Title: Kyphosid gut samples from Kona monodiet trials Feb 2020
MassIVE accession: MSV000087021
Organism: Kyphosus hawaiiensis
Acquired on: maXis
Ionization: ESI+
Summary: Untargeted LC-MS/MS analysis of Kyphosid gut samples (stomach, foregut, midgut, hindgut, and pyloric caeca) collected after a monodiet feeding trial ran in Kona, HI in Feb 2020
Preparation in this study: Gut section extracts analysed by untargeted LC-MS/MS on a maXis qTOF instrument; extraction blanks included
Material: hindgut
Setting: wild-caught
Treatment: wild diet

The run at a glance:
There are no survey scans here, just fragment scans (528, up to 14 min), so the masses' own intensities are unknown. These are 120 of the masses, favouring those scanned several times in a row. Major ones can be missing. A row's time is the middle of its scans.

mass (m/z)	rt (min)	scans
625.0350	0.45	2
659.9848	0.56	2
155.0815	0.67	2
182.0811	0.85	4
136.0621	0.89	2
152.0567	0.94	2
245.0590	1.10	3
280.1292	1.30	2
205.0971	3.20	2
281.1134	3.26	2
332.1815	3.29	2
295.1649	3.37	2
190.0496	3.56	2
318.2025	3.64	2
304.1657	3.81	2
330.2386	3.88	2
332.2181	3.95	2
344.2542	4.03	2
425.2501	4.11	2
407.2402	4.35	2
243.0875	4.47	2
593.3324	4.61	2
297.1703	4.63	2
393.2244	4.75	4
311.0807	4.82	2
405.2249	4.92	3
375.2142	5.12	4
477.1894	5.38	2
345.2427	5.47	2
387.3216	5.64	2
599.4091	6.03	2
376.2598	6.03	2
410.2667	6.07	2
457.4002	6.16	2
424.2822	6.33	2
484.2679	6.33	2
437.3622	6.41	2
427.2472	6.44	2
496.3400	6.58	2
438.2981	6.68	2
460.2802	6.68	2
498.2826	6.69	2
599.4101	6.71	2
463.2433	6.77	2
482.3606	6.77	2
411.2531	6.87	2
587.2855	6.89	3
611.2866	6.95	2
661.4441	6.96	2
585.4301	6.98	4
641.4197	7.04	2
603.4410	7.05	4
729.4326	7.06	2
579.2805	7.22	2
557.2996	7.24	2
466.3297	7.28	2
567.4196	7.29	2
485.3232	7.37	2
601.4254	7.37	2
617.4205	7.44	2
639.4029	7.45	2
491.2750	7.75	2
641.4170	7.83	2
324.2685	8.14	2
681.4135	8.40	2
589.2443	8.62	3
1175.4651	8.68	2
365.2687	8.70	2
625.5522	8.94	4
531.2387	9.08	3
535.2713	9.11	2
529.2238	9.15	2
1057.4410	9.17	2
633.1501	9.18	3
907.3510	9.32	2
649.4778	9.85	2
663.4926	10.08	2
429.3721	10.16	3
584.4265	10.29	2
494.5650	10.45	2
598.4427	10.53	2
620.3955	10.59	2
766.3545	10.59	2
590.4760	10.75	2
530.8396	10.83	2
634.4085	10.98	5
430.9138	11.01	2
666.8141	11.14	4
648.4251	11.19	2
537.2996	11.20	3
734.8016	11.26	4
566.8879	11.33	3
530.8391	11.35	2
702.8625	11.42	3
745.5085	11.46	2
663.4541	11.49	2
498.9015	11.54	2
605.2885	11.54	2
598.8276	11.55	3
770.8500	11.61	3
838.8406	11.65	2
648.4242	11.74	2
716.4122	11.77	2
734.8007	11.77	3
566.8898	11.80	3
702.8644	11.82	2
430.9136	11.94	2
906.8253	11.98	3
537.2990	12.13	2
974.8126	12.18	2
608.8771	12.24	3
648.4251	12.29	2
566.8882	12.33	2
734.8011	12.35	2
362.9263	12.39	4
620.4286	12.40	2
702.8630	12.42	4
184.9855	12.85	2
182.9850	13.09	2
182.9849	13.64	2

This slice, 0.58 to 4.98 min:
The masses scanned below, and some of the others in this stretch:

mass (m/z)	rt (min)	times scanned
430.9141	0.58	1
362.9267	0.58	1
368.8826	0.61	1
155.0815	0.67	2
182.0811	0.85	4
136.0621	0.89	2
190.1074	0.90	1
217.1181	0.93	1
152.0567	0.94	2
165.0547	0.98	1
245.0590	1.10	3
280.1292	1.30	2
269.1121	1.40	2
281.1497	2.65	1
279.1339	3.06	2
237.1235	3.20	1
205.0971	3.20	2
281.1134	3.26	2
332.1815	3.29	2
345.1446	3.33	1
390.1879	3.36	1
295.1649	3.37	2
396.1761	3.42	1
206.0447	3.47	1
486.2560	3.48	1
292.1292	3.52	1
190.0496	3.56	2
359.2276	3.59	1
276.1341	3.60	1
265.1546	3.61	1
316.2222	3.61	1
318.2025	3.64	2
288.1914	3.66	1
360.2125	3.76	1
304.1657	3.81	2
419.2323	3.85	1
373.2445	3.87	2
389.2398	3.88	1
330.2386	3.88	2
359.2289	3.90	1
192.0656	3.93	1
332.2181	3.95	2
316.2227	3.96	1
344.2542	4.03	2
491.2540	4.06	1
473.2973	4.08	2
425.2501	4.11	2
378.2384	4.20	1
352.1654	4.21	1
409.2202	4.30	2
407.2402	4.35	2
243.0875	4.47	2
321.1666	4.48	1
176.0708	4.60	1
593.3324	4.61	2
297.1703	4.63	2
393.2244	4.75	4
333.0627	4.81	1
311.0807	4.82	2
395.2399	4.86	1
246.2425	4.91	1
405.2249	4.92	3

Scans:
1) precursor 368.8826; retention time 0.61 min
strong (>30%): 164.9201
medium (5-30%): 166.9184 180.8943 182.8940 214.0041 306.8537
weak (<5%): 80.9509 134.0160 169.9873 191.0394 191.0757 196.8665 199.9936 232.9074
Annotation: Likely inorganic or metal-containing ion. Confidence 0.80.

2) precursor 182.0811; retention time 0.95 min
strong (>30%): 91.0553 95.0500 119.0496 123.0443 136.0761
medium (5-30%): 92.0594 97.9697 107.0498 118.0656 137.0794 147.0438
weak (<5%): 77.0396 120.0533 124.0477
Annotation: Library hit: Tyrosine; C9H11NO3; [M+H]+; NC(Cc1ccc(O)cc1)C(=O)O.
Peak formulas, by exact mass: 77.0396 C6H5+ phenyl; 91.0553 C7H7+ benzyl/tropylium; 95.0500 C6H7O+ (*c1ccc(O)cc1); 107.0498 C7H7O+ hydroxybenzyl; 118.0656 C8H8N+ (loss of CH2O2 + H2O); 119.0496 C8H7O+ (loss of CH5NO2); 123.0443 C7H7O2+ (loss of C2H5NO); 136.0761 C8H10NO+ tyrosine immonium; 147.0438 C9H7O2+ (loss of H2O + NH3)

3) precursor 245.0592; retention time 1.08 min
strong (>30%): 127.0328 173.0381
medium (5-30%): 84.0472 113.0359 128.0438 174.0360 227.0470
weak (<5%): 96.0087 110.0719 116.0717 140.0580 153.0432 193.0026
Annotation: Likely formula C9H12N2O4S ([M+H]+, ion C9H13N2O4S+). Confidence 0.83.
Peak formulas, by exact mass: 96.0087 C4H2NO2+; 127.0328 C5H7N2S+; 173.0381 C6H9N2O2S+ (loss of C3H4O2)

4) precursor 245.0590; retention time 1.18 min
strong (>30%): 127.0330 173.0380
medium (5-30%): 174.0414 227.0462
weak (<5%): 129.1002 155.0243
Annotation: Likely formula C9H12N2O4S ([M+H]+, ion C9H13N2O4S+). Confidence 0.84.
Peak formulas, by exact mass: 127.0330 C5H7N2S+; 173.0380 C6H9N2O2S+ (loss of C3H4O2)

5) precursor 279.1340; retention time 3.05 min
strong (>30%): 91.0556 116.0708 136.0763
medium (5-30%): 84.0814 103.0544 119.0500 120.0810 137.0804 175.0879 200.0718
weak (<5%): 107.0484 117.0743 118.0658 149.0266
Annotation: tyrosyl-proline, NC(Cc1ccc(O)cc1)C(=O)N1CCCC1C(=O)O or a close isomer (C14H18N2O4, [M+H]+). Confidence 0.94. Likely class: Carboxylic acids and derivatives.
Peak formulas, by exact mass: 84.0814 C5H10N+; 103.0544 C8H7+; 116.0708 C5H10NO2+; 119.0500 C8H7O+; 120.0810 C8H10N+; 136.0763 C8H10NO+; 175.0879 C10H11N2O+; 200.0718 C12H10NO2+

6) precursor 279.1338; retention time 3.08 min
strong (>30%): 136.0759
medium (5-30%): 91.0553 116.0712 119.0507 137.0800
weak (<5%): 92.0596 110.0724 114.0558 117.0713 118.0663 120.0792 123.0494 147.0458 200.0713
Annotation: Likely tyrosyl-proline, NC(Cc1ccc(O)cc1)C(=O)N1CCCC1C(=O)O or a close isomer (C14H18N2O4, [M+H]+). Confidence 0.74. Likely class: Carboxylic acids and derivatives. A better scan would help confirm this.
Peak formulas, by exact mass: 91.0553 C7H7+; 116.0712 C5H10NO2+; 136.0759 C8H10NO+

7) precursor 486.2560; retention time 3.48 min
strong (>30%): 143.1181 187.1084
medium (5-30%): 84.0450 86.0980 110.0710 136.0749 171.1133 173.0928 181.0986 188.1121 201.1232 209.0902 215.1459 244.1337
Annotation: Small ions: 173.0928 C7H13N2O3+, 171.1133 C8H15N2O2+, 143.1181 C7H15N2O+, 110.0710 C5H8N3+, 84.0450 C4H6NO+.

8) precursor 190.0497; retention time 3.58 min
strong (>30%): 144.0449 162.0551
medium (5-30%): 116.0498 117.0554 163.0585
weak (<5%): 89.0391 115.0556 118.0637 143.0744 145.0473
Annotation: Likely Kynurenic acid, O=C(O)c1cc(=O)c2ccccc2[nH]1 (C10H7NO3, [M+H]+). Confidence 0.79. Likely class: Quinolines and derivatives.
Peak formulas, by exact mass: 89.0391 C7H5+; 116.0498 C8H6N+ (loss of C2H2O3); 144.0449 C9H6NO+ (loss of CH2O2); 162.0551 C9H8NO2+ (loss of CO)
Chance of each structure for C10H7NO3 [M+H]+: Kynurenic acid, O=C(O)c1cc(=O)c2ccccc2[nH]1 (0.79); 8-hydroxy-2-quinolinecarboxylic acid, O=C(O)c1ccc2cccc(O)c2n1 (0.05); not listed (0.16)

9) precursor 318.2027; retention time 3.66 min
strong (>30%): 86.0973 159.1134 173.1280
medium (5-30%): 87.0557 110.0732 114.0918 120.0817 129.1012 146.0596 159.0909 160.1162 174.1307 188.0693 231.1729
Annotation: Likely formula C14H27N3O5 ([M+H]+, ion C14H28N3O5+). Confidence 0.93.
Peak formulas, by exact mass: 86.0973 C5H12N+; 87.0557 C3H7N2O+; 114.0918 C6H12NO+; 120.0817 C8H10N+; 146.0596 C9H8NO+; 159.1134 C7H15N2O2+; 173.1280 C8H17N2O2+

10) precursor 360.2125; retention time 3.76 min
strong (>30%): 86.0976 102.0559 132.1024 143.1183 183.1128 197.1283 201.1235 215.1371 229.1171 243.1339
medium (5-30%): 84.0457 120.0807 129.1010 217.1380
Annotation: Composition C16H30N3O6+; not identified further. Confidence 0.99.
Peak formulas, by exact mass: 102.0559 C4H8NO2+; 120.0807 C8H10N+; 132.1024 C6H14NO2+; 143.1183 C7H15N2O+; 183.1128 C9H15N2O2+; 197.1283 C10H17N2O2+; 201.1235 C9H17N2O3+; 243.1339 C11H19N2O4+

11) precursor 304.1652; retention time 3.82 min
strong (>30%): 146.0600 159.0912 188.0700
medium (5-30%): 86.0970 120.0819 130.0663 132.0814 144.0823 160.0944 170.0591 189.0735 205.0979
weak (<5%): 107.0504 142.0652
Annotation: [M+H]+ of C16H21N3O3; a weak lead is Val-trp, CC(C)C(N)C(=O)NC(Cc1c[nH]c2ccccc12)C(=O)O or something close to it. Confidence 0.62. Likely class: Carboxylic acids and derivatives.
Peak formulas, by exact mass: 86.0970 C5H12N+; 120.0819 C8H10N+; 130.0663 C9H8N+; 132.0814 C9H10N+; 142.0652 C10H8N+; 146.0600 C9H8NO+; 159.0912 C10H11N2+; 188.0700 C11H10NO2+; 205.0979 C11H13N2O2+ (loss of C5H9NO)

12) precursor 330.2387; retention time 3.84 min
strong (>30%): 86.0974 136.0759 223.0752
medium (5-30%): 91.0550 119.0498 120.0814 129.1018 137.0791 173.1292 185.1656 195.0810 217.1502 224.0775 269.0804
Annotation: Likely formula C16H31N3O4 ([M+H]+, ion C16H32N3O4+). A better scan would help confirm this. Confidence 0.93.
Peak formulas, by exact mass: 86.0974 C5H12N+; 91.0550 C7H7+; 119.0498 C8H7O+; 120.0814 C8H10N+; 129.1018 C6H13N2O+; 136.0759 C8H10NO+; 173.1292 C8H17N2O2+; 185.1656 C10H21N2O+

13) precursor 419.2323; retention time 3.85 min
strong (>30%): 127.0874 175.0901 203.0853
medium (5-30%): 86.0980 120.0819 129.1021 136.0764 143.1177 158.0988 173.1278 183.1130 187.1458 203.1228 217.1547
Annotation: Likely formula C18H34N4O5S ([M+H]+, ion C18H35N4O5S+). Confidence 0.81.
Peak formulas, by exact mass: 120.0819 C8H10N+; 127.0874 C6H11N2O+; 129.1021 C6H13N2O+; 136.0764 C8H10NO+; 143.1177 C7H15N2O+; 173.1278 C8H17N2O2+; 175.0901 C7H15N2OS+; 183.1130 C9H15N2O2+; 217.1547 C10H21N2O3+
Chance of each structure for C18H34N4O5S [M+H]+: CSCCC(NC(=O)C(C)N)C(=O)NC(C(=O)NC(C(=O)O)C(C)C)C(C)C (in silico) (0.14); not listed (0.86)

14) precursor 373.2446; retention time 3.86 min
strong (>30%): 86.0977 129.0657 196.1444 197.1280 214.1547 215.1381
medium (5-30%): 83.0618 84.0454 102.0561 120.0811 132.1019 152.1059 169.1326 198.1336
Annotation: Likely formula C17H32N4O5 ([M+H]+, ion C17H33N4O5+). Confidence 0.99.
Peak formulas, by exact mass: 84.0454 C4H6NO+; 102.0561 C4H8NO2+; 120.0811 C8H10N+; 129.0657 C5H9N2O2+; 132.1019 C6H14NO2+; 152.1059 C7H12N4+•; 196.1444 C10H18N3O+; 197.1280 C10H17N2O2+; 214.1547 C10H20N3O2+

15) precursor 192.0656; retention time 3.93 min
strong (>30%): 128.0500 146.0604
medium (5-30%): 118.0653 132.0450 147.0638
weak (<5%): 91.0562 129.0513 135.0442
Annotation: [M+H]+, C10H9NO3, c1ccc2c(c1)N=C(O)C2CC(=O)O, (2-oxo-2,3-dihydro-1H-indol-3-yl)acetic acid [level 2] The spectrum does not separate it from 2-oxo-1,2,3,4-tetrahydroquinoline-4-carboxylic acid (O=C1CC(C(=O)O)c2ccccc2N1). Belongs to Organoheterocyclic compounds / Indoles and derivatives.
Peak formulas, by exact mass: 118.0653 C8H8N+ (loss of C2H2O3); 128.0500 C9H6N+ (loss of CH2O2 + H2O); 132.0450 C8H6NO+ (loss of C2H4O2); 146.0604 C9H8NO+ (loss of CH2O2)

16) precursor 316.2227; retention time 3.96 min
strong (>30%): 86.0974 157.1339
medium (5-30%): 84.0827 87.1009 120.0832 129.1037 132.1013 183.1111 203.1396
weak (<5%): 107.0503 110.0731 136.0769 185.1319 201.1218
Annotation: Likely formula C15H29N3O4 ([M+H]+, ion C15H30N3O4+). A better scan would help confirm this. Confidence 0.92.
Peak formulas, by exact mass: 86.0974 C5H12N+; 107.0503 C7H7O+; 132.1013 C6H14NO2+; 136.0769 C8H10NO+; 157.1339 C8H17N2O+; 185.1319 C14H17+; 203.1396 C9H19N2O3+
Chance of each structure for C15H29N3O4 [M+H]+: Leu-Ala-Leu, CC(C)CC(N)C(=O)NC(C)C(=O)NC(CC(C)C)C(=O)O (0.12); not listed (0.88)

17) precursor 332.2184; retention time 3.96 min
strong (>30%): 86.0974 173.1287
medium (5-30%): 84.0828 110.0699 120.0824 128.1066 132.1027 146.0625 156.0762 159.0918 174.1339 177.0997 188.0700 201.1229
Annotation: Likely formula C15H29N3O5 ([M+H]+, ion C15H30N3O5+). A better scan would help confirm this. Confidence 0.92.
Peak formulas, by exact mass: 86.0974 C5H12N+; 128.1066 C7H14NO+; 132.1027 C6H14NO2+; 156.0762 C6H10N3O2+; 159.0918 C10H11N2+; 173.1287 C8H17N2O2+; 201.1229 C9H17N2O3+
Chance of each structure for C15H29N3O5 [M+H]+: Ile-Ser-Ile, CCC(C)C(N)C(=O)NC(CO)C(=O)NC(C(=O)O)C(C)CC (0.10); Leu-Ser-Leu, CC(C)CC(N)C(=O)NC(CO)C(=O)NC(CC(C)C)C(=O)O (0.05); Ile-Ser-Leu, CCC(C)C(N)C(=O)NC(CO)C(=O)NC(CC(C)C)C(=O)O (0.04); Leu-Ser-Ile, CCC(C)C(NC(=O)C(CO)NC(=O)C(N)CC(C)C)C(=O)O (0.04); not listed (0.77)

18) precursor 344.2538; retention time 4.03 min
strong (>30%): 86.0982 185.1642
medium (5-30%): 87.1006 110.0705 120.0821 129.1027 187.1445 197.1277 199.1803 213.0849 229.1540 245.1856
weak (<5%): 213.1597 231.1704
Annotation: Composition C17H34N3O4+; not identified further. A better scan would help confirm this. Much of the strong signal is not assigned to this ion.

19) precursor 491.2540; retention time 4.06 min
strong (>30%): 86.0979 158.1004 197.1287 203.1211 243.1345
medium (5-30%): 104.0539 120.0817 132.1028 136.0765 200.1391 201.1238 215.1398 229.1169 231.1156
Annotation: Likely formula C21H38N4O7S ([M+H]+, ion C21H39N4O7S+). Confidence 0.97. Likely class: Carboxylic acids and derivatives.
Peak formulas, by exact mass: 104.0539 C4H10NS+; 120.0817 C8H10N+; 132.1028 C6H14NO2+; 136.0765 C8H10NO+; 158.1004 C8H16NS+; 197.1287 C10H17N2O2+; 200.1391 C9H18N3O2+; 201.1238 C9H17N2O3+; 203.1211 C9H19N2OS+; 215.1398 C10H19N2O3+; 231.1156 C10H19N2O2S+; 243.1345 C11H19N2O4+

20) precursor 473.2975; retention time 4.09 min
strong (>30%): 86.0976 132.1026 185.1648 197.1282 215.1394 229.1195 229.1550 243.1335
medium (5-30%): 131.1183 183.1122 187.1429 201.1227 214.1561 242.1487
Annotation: Likely formula C22H40N4O7 ([M+H]+, ion C22H41N4O7+). Confidence 0.95.
Peak formulas, by exact mass: 86.0976 C5H12N+; 131.1183 C6H15N2O+; 132.1026 C6H14NO2+; 183.1122 C9H15N2O2+; 185.1648 C10H21N2O+; 197.1282 C10H17N2O2+; 214.1561 C10H20N3O2+; 215.1394 C10H19N2O3+; 229.1195 C10H17N2O4+; 229.1550 C11H21N2O3+; 243.1335 C11H19N2O4+

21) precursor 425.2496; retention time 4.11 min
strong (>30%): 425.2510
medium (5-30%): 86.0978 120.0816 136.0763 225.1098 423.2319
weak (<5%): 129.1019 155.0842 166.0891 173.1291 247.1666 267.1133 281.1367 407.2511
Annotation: Small ions: 173.1291 C8H17N2O2+, 136.0763 C8H10NO+.

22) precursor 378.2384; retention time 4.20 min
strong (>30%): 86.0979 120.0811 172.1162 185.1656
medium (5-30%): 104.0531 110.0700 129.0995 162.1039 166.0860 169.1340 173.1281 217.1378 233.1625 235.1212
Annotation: Likely formula C20H31N3O4 ([M+H]+, ion C20H32N3O4+). Confidence 0.93. Likely class: Polypeptides. A better scan would help confirm this.
Peak formulas, by exact mass: 120.0811 C8H10N+; 166.0860 C9H12NO2+; 169.1340 C9H17N2O+; 173.1281 C8H17N2O2+; 185.1656 C10H21N2O+
Chance of each structure for C20H31N3O4 [M+H]+: Val-Leu-Phe, CC(C)CC(NC(=O)C(N)C(C)C)C(=O)NC(Cc1ccccc1)C(=O)O (0.17); Val-Ile-Phe, CCC(C)C(NC(=O)C(N)C(C)C)C(=O)NC(Cc1ccccc1)C(=O)O (0.07); not listed (0.76)

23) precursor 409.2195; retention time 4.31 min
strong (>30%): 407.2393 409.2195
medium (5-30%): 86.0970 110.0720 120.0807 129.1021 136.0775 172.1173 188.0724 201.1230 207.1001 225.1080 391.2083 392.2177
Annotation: Small ions: 129.1021 C6H13N2O+, 120.0807 C8H10N+, 86.0970 C5H12N+.

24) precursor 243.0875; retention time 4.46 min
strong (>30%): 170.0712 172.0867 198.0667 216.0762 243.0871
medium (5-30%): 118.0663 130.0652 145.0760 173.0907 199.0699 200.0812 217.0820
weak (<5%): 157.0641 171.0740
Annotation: [M+H]+, C12H10N4O2, c12nc3cc(C)c(C)cc3nc1[nH]c(=O)[nH]c2=O, lumichrome [level 2]. Class: Organoheterocyclic compounds / Pteridines and derivatives.
Peak formulas, by exact mass: 118.0663 C8H8N+; 130.0652 C9H8N+; 145.0760 C9H9N2+ (loss of C3H2N2O2); 170.0712 C10H8N3+ (loss of C2H3NO2); 172.0867 C10H10N3+ (loss of C2HNO2); 198.0667 C11H8N3O+ (loss of CH3NO); 200.0812 C11H10N3O+ (loss of HNCO); 216.0762 C11H10N3O2+ (loss of HCN); 243.0871 precursor

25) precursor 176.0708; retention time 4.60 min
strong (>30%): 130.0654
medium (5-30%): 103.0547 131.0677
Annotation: Likely Indole-3-acetic acid, O=C(O)Cc1c[nH]c2ccccc12 (C10H9NO2, [M+H]+). Confidence 0.71. Likely class: Indoles and derivatives.
Peak formulas, by exact mass: 103.0547 C8H7+ (loss of C2H3NO2); 130.0654 C9H8N+ indolylmethyl (quinolinium)
Chance of each structure for C10H9NO2 [M+H]+: Indole-3-acetic acid, O=C(O)Cc1c[nH]c2ccccc12 (0.71); not listed (0.29)

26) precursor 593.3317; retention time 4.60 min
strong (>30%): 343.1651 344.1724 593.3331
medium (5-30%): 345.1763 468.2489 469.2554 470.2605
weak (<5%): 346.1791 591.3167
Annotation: Likely formula C33H44N4O6 ([M+H]+, ion C33H45N4O6+). Confidence 0.88. Likely class: Tetrapyrroles and derivatives.
Peak formulas, by exact mass: 343.1651 C19H23N2O4+; 344.1724 C19H24N2O4+•; 468.2489 C26H34N3O5+; 593.3331 precursor
Chance of each structure for C33H44N4O6 [M+H]+: CCC1=C(C)C(=O)NC1CC1=NC(=Cc2[nH]c(CC3NC(=O)C(CC)C3C)c(C)c2CCC(=O)O)C(CCC(=O)O)=C1C (in silico) (0.12); CCC=C(C)C(Cc1[nH]c(C=C2N=C(CC3NC(=O)C(C)=C3CC)C(C)=C2CCC(=O)O)c(CCC(=O)O)c1C)NC=O (0.04); not listed (0.84)

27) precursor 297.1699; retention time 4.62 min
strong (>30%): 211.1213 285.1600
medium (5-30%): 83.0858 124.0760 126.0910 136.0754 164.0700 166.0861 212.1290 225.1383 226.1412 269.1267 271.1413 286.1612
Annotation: Small ions: 124.0760 C7H10NO+, 83.0858 C6H11+.

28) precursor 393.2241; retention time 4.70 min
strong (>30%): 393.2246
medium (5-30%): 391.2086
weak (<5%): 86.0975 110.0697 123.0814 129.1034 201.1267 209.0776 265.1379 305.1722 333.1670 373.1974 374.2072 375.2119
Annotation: Best ion formula, uncertain: C20H34NaO6+.

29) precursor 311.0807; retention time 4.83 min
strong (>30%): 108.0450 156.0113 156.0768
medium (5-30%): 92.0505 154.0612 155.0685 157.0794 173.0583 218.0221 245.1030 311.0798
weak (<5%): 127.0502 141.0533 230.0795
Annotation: Likely Sulfadimethoxine, COc1cc(NS(=O)(=O)c2ccc(N)cc2)nc(OC)n1 (C12H14N4O4S, [M+H]+). Confidence 0.79. Likely class: Benzene and substituted derivatives.
Peak formulas, by exact mass: 92.0505 C6H6N+ (*c1ccc(N)cc1); 108.0450 C6H6NO+; 127.0502 C5H7N2O2+; 154.0612 C6H8N3O2+ (*Nc1cc(OC)nc(OC)n1); 156.0113 C6H6NO2S+ (*S(=O)(=O)c1ccc(N)cc1); 156.0768 C6H10N3O2+ (*Nc1cc(OC)nc(OC)n1); 245.1030 C12H13N4O2+ (loss of H2O2S); 311.0798 precursor
Chance of each structure for C12H14N4O4S [M+H]+: Sulfadimethoxine, COc1cc(NS(=O)(=O)c2ccc(N)cc2)nc(OC)n1 (0.79); sulphamoprine, COc1cc(OC)nc(NS(=O)(=O)c2ccc(N)cc2)n1 (0.09); Sulfadoxine, COc1ncnc(NS(=O)(=O)c2ccc(N)cc2)c1OC (0.05); not listed (0.07)

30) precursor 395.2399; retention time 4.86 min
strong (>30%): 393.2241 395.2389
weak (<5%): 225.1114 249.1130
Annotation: Unassigned.

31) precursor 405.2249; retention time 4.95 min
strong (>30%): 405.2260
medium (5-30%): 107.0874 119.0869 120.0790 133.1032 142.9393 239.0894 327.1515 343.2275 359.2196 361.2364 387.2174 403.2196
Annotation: Neutral losses: CO2 to 361.2364, CH2O2 to 359.2196.

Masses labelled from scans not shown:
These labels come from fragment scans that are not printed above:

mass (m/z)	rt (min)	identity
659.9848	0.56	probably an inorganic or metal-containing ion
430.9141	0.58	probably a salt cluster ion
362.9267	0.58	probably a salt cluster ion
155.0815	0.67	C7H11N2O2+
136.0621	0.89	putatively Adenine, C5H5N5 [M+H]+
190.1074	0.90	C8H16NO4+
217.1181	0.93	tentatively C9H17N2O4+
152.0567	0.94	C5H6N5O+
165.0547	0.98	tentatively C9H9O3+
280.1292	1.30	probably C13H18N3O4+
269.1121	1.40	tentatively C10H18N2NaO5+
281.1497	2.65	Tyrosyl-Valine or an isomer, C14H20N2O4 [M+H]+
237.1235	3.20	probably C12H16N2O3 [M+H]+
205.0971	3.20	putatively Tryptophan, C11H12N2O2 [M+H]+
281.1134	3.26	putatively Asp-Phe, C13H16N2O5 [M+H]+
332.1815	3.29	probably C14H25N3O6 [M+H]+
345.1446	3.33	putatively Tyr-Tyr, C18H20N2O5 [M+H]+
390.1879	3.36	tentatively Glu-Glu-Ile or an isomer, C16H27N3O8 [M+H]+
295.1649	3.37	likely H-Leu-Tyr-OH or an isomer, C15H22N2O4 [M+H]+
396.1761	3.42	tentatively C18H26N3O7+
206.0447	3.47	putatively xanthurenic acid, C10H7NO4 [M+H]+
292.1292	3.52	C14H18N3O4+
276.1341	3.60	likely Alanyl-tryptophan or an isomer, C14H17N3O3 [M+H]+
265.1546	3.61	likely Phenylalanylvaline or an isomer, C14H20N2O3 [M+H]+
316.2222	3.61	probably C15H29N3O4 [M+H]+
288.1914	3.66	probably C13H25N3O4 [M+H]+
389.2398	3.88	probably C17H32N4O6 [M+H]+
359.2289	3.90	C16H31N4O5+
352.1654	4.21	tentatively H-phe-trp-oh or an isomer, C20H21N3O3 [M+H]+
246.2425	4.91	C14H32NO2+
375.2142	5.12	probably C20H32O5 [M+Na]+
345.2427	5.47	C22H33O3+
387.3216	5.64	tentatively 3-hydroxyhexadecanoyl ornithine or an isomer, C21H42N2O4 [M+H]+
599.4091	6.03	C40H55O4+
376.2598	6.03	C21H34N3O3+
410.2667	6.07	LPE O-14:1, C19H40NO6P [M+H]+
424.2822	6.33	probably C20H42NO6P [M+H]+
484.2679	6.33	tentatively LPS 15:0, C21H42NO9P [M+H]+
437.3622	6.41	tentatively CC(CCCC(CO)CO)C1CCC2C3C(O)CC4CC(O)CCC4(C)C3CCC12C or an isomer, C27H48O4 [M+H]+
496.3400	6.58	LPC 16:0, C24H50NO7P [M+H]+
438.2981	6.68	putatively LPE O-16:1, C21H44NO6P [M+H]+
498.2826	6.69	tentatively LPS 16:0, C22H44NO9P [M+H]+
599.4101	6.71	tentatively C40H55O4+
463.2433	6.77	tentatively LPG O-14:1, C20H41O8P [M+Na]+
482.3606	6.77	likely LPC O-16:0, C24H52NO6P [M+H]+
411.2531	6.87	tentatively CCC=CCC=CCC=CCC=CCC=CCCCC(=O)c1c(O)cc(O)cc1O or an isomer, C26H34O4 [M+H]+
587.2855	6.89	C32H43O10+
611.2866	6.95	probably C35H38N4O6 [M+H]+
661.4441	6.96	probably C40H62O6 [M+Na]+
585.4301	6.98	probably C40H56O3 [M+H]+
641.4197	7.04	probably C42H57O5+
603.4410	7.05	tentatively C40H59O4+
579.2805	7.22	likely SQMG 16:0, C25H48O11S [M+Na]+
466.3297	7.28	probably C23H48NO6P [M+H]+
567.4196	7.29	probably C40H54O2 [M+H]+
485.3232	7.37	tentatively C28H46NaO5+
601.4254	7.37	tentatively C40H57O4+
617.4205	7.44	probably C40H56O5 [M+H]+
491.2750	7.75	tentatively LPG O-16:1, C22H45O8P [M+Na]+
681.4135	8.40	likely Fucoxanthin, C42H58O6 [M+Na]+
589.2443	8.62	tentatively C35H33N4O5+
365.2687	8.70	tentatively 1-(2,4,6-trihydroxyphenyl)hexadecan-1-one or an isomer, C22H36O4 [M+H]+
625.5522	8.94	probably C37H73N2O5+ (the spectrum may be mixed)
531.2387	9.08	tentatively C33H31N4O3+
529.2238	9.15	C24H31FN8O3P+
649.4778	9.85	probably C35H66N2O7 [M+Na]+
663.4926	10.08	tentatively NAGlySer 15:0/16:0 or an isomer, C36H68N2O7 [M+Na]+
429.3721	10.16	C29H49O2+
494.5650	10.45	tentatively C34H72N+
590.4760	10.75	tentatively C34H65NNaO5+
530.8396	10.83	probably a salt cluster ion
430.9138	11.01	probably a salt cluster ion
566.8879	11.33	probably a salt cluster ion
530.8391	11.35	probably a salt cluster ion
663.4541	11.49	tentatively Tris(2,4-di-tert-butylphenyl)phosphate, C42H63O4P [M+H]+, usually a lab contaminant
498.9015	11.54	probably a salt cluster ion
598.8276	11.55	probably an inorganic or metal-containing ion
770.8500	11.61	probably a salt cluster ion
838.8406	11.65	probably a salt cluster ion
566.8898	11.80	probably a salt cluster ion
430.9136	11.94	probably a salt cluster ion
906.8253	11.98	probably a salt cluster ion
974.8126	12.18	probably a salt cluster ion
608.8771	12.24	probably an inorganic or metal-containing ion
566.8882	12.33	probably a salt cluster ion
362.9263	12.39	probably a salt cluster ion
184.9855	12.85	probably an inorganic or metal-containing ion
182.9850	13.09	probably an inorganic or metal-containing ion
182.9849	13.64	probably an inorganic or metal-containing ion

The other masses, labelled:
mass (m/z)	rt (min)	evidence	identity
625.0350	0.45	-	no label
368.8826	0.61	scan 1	probably an inorganic or metal-containing ion
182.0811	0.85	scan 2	putatively Tyrosine, C9H11NO3 [M+H]+
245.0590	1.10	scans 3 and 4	probably C9H12N2O4S [M+H]+
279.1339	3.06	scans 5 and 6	tyrosyl-proline or an isomer, C14H18N2O4 [M+H]+
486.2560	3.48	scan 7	no label
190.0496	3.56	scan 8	likely Kynurenic acid, C10H7NO3 [M+H]+
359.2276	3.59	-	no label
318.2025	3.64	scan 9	probably C14H27N3O5 [M+H]+
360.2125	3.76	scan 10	C16H30N3O6+
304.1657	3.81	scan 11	tentatively Val-trp or an isomer, C16H21N3O3 [M+H]+
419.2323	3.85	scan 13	probably C18H34N4O5S [M+H]+
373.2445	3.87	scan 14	probably C17H32N4O5 [M+H]+
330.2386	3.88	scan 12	probably C16H31N3O4 [M+H]+
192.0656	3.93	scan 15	putatively (2-oxo-2,3-dihydro-1H-indol-3-yl)acetic acid or an isomer, C10H9NO3 [M+H]+
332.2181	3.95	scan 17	probably C15H29N3O5 [M+H]+
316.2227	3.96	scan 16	probably C15H29N3O4 [M+H]+
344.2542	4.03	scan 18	probably C17H34N3O4+ (the spectrum may be mixed)
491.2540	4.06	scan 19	probably C21H38N4O7S [M+H]+
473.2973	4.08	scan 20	probably C22H40N4O7 [M+H]+
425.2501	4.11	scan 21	no label
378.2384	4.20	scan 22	probably C20H31N3O4 [M+H]+
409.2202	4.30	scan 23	no label
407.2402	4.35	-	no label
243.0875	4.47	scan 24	putatively lumichrome, C12H10N4O2 [M+H]+
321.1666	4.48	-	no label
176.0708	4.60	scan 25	likely Indole-3-acetic acid, C10H9NO2 [M+H]+
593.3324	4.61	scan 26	probably C33H44N4O6 [M+H]+
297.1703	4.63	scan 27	no label
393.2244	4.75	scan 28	tentatively C20H34NaO6+
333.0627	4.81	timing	probably [M+Na]+ of the molecule that gives 311.0807 (likely Sulfadimethoxine), often an added standard
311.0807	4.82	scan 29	likely Sulfadimethoxine, C12H14N4O4S [M+H]+, often an added standard
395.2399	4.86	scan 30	no label
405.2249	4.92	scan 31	no label
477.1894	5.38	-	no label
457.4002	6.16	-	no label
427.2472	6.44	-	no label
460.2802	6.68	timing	probably [M+Na]+ of the molecule that gives 438.2981 (putatively LPE O-16:1)
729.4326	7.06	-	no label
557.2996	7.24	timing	probably [M+H]+ of the molecule that gives 579.2805 (likely SQMG 16:0)
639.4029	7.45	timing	probably [M+Na]+ of the molecule that gives 617.4205 (C40H56O5)
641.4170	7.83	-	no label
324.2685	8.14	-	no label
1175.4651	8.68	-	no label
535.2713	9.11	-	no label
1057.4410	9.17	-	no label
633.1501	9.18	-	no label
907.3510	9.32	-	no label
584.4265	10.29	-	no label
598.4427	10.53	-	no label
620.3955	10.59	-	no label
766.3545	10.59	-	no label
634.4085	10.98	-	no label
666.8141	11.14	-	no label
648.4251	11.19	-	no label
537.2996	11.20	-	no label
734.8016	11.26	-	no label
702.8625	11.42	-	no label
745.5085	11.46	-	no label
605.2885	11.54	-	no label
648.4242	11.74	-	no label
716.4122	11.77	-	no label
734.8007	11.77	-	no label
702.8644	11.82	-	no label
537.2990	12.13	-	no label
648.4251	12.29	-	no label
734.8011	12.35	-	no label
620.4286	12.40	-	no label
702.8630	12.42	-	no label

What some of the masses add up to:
- At 4.82 min, 2 masses probably come from one molecule, likely Sulfadimethoxine (C12H14N4O4S), often an added standard: 311.0807 [M+H]+ and 333.0627 [M+Na]+.
- At 6.68 min, 2 masses probably come from one molecule, putatively LPE O-16:1 (C21H44NO6P): 438.2981 [M+H]+ and 460.2802 [M+Na]+.
- At 7.22 min, 2 masses probably come from one molecule, likely SQMG 16:0 (C25H48O11S): 579.2805 [M+Na]+ and 557.2996 [M+H]+.
- At 7.44 min, 2 masses probably come from one molecule, C40H56O5: 617.4205 [M+H]+ and 639.4029 [M+Na]+.